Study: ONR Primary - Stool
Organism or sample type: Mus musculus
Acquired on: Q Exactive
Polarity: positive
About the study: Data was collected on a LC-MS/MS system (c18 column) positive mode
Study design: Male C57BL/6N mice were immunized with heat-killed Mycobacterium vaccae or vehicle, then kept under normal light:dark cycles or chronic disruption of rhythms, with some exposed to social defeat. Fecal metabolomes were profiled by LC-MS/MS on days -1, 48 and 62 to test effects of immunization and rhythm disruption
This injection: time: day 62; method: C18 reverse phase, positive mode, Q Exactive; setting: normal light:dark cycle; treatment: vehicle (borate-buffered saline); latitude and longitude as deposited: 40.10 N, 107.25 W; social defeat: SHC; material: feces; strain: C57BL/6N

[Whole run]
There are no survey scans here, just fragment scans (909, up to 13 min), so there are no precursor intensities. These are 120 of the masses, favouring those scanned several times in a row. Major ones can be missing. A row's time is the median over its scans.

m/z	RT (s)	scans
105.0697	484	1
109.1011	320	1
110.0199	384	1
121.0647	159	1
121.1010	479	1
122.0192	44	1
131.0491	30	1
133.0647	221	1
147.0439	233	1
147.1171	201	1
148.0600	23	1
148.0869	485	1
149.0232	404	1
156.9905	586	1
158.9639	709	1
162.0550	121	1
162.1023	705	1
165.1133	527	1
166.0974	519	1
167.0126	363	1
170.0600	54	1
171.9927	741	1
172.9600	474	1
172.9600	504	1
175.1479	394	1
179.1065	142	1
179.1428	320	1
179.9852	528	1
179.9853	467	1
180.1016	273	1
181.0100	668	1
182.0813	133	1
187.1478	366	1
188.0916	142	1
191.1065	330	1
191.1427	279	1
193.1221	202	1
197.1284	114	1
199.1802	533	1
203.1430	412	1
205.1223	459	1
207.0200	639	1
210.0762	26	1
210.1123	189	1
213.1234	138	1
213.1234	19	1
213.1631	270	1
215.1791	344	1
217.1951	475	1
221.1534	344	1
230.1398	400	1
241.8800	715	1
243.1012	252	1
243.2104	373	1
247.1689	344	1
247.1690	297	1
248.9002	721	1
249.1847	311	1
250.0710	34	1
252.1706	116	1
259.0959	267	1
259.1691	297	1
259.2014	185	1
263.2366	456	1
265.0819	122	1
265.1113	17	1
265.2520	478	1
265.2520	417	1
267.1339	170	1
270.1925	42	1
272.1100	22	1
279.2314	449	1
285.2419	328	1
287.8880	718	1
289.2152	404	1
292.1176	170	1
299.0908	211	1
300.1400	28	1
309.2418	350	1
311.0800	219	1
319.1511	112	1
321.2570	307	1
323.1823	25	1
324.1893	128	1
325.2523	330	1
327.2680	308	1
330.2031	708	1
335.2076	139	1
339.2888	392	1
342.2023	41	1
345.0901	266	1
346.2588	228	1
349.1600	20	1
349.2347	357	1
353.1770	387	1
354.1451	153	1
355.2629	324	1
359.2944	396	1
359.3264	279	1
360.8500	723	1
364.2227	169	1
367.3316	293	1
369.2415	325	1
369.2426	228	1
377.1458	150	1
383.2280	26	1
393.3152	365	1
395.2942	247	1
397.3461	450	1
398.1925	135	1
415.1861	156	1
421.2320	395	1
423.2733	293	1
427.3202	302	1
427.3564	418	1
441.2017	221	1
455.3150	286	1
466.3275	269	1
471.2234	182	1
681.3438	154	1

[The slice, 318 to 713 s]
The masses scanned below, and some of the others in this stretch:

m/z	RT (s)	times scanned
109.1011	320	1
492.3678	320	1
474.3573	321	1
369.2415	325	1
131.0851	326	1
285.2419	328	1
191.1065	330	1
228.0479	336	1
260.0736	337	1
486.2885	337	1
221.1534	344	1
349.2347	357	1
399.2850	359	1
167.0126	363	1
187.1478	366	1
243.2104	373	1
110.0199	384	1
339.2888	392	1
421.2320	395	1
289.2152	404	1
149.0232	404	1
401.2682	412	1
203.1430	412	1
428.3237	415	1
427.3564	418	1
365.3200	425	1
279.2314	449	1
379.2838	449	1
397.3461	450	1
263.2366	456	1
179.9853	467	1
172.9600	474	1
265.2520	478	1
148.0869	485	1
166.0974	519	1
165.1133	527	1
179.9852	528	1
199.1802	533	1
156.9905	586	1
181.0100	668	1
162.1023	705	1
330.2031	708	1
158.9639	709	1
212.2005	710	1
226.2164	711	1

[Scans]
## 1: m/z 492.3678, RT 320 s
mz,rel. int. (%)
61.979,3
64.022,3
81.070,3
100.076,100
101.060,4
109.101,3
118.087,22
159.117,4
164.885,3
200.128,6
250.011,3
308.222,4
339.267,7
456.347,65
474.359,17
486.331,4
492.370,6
[M+H]+ of C29H49NO5; probably Val-DCA, CC(C)C(NC(=O)CCC(C)C1CCC2C3CCC4CC(O)CCC4(C)C3CC(O)C12C)C(=O)O or a near isomer. (p = 0.70). Likely class: Steroids and steroid derivatives.
Peak assignments:
100.076: C5H10NO+
118.087: C5H12NO2+
200.128: C10H18NO3+
456.347: C29H46NO3+ (loss of 2 H2O)
474.359: C29H48NO4+ (loss of H2O)
492.370: C29H50NO5+ precursor

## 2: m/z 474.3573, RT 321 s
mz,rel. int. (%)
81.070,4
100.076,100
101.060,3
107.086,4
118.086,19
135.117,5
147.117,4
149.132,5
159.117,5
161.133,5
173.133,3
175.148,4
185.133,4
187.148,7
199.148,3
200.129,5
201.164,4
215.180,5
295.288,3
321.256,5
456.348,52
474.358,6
Comes out with scan 1, and together they fit one molecule, C29H49NO5, as [M+H]+ there and [M+H-H2O]+ here. The ion is then C29H48NO4+.
Peak assignments:
100.076: C5H10NO+
107.086: C8H11+
118.086: C5H12NO2+
135.117: C10H15+
147.117: C11H15+
149.132: C11H17+
159.117: C12H15+
161.133: C12H17+
175.148: C13H19+
187.148: C14H19+
200.129: C10H18NO3+
215.180: C16H23+
456.348: C29H46NO3+ (loss of H2O)
474.358: C29H48NO4+ precursor

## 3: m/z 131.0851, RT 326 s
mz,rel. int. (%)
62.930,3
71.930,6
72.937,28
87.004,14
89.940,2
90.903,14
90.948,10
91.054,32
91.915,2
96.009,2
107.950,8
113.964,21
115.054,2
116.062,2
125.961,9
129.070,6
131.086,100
Best ion formula, uncertain: C10H11+.

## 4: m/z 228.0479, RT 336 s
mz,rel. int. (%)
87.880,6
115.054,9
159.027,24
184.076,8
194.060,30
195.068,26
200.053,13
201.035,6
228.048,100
The ion is C13H10NOS+. (p = 1.00).
Peak assignments:
115.054: C9H7+
159.027: C10H7S+ (loss of C3H3NO)
184.076: C12H10NO+ (loss of CS)
194.060: C13H8NO+ (loss of H2S)
195.068: C13H9NO+•
200.053: C12H10NS+ (loss of CO)
228.048: C13H10NOS+ precursor

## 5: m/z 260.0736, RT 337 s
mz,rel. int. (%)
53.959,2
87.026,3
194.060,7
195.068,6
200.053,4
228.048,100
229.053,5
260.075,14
C14H14NO2S+; most likely C14H13NO2S as [M+H]+. No structure assigned. (p = 0.94).
Peak assignments:
194.060: C13H8NO+
228.048: C13H10NOS+ (loss of CH4O)
260.075: C14H14NO2S+ precursor

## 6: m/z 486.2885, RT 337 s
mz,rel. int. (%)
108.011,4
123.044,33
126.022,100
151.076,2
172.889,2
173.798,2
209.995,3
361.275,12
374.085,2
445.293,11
C25H44NO6S+; most likely C25H43NO6S as [M+H]+. No structure assigned. (p = 0.85).
Possible structures for C25H43NO6S [M+H]+ (probability):
O=C(CCCCCCCCCCCCCCCCc1ccc(O)c(O)c1)NCCS(=O)(=O)O (in silico), p=0.08
O=C(CCCCCCCCCCCCCCCCc1cc(O)cc(O)c1)NCCS(=O)(=O)O (in silico), p=0.04
other, p=0.88
Peak assignments:
123.044: C7H7O2+
126.022: C2H8NO3S+
361.275: C23H37O3+

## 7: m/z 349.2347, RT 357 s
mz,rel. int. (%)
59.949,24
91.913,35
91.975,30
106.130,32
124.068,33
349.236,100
Best ion formula, uncertain: C19H34NaO4+. Another ion of the same compound would help confirm this.

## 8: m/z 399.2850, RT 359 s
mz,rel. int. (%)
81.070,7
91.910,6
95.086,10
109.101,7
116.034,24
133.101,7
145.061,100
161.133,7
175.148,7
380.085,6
The ion is C21H39N2O5+. (p = 0.92). Likely class: Carboxylic acids and derivatives.
Peak assignments:
81.070: C6H9+
95.086: C7H11+
109.101: C8H13+
116.034: C4H6NO3+
133.101: C10H13+
145.061: C5H9N2O3+
161.133: C12H17+
175.148: C13H19+

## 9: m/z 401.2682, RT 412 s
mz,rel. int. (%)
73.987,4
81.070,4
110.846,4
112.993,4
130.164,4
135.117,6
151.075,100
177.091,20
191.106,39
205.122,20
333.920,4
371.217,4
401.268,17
C25H37O4+; most likely C25H36O4 as [M+H]+. No structure assigned. (p = 0.91). Likely class: Prenol lipids.
Possible structures for C25H36O4 [M+H]+ (probability):
11'-carboxy-gamma-tocotrienol, CC(=CCCC1(C)CCc2cc(O)c(C)c(C)c2O1)CCC=C(C)CCC(=O)O, p=0.51
CCCOC(=O)C(C)=CCCC(C)=CCCC1(C)CCc2cc(O)cc(C)c2O1, p=0.08
other, p=0.41
Peak assignments:
135.117: C10H15+
151.075: C9H11O2+
177.091: C11H13O2+
191.106: C12H15O2+
205.122: C13H17O2+
401.268: C25H37O4+ precursor

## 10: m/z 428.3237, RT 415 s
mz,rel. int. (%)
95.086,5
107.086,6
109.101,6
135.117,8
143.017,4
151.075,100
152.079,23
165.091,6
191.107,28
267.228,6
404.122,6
The ion is C28H43O3+. (p = 0.95) Likely class: Prenol lipids. The selected precursor is its M+1 isotope peak.

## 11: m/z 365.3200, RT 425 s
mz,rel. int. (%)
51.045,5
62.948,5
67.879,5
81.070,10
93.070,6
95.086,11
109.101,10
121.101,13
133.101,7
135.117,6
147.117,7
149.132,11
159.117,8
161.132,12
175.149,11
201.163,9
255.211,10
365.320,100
Best ion formula, uncertain: C27H41+. (p = 0.74).
Peak assignments:
81.070: C6H9+
93.070: C7H9+
95.086: C7H11+
109.101: C8H13+
121.101: C9H13+
133.101: C10H13+
135.117: C10H15+
147.117: C11H15+
149.132: C11H17+
159.117: C12H15+
161.132: C12H17+
175.149: C13H19+
255.211: C19H27+
365.320: C27H41+ precursor

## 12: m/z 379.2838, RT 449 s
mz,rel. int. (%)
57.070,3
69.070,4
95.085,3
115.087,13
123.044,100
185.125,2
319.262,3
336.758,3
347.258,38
C23H39O4+; most likely C23H38O4 as [M+H]+. No structure assigned. (p = 0.91).
Peak assignments:
69.070: C5H9+
123.044: C7H7O2+
347.258: C22H35O3+ (loss of CH4O)

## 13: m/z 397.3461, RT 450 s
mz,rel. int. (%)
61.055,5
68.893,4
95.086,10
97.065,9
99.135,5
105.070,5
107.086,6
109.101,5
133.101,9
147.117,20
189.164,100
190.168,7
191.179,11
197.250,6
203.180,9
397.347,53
The ion is C28H45O+. (p = 0.97).
Peak assignments:
95.086: C7H11+
97.065: C6H9O+
105.070: C8H9+
107.086: C8H11+
109.101: C8H13+
133.101: C10H13+
147.117: C11H15+
189.164: C14H21+
191.179: C14H23+
203.180: C15H23+
397.347: C28H45O+ precursor

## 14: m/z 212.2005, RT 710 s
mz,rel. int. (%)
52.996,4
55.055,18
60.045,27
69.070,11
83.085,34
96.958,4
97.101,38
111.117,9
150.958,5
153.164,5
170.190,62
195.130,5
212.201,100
The ion is C13H26NO+. (p = 1.00).
Peak assignments:
55.055: C4H7+
60.045: C2H6NO+
69.070: C5H9+
83.085: C6H11+
97.101: C7H13+
111.117: C8H15+
153.164: C11H21+ (loss of C2H5NO)
170.190: C11H24N+ (loss of C2H2O)
212.201: C13H26NO+ precursor

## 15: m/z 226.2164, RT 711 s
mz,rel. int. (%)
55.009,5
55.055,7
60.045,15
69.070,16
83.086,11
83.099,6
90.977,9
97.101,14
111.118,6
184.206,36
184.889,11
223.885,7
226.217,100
The ion is C14H28NO+. (p = 1.00).
Peak assignments:
55.055: C4H7+
60.045: C2H6NO+
69.070: C5H9+
83.086: C6H11+
97.101: C7H13+
111.118: C8H15+
184.206: C12H26N+ (loss of C2H2O)
226.217: C14H28NO+ precursor

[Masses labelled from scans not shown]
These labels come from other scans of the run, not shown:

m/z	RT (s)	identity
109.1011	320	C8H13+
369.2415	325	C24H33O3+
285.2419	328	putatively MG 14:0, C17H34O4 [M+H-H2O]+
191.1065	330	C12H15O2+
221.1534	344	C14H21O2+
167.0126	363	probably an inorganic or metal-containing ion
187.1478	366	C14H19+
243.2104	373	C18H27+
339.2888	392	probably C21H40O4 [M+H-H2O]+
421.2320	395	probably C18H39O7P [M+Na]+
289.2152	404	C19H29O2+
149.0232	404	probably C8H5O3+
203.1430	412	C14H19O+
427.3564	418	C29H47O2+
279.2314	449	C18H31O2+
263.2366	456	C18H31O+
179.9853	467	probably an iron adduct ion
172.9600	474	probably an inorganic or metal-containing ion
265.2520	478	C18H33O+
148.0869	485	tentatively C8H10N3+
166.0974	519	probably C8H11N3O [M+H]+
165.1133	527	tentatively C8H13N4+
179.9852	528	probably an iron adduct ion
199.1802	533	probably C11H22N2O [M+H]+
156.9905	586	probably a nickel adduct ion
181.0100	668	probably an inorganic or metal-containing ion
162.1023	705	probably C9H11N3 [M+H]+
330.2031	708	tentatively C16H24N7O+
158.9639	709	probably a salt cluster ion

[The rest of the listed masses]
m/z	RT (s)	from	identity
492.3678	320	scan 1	likely Val-DCA or an isomer, C29H49NO5 [M+H]+
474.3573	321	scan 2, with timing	probably [M+H-H2O]+ of the molecule that gives 492.3678 (likely Val-DCA or an isomer)
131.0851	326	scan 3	tentatively C10H11+
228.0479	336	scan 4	C13H10NOS+
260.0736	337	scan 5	probably C14H13NO2S [M+H]+
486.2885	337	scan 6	probably C25H43NO6S [M+H]+
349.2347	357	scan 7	tentatively C19H34NaO4+
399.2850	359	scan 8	C21H39N2O5+
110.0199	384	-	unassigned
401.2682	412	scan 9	probably C25H36O4 [M+H]+
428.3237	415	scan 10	perhaps an isotope peak of C28H43O3+
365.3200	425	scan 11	tentatively C27H41+
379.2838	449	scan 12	probably C23H38O4 [M+H]+
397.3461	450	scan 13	C28H45O+
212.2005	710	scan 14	C13H26NO+
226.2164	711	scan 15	C14H28NO+

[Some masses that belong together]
- At 320 s, 2 masses probably come from one molecule, likely Val-DCA or an isomer (C29H49NO5): 492.3678 [M+H]+ and 474.3573 [M+H-H2O]+.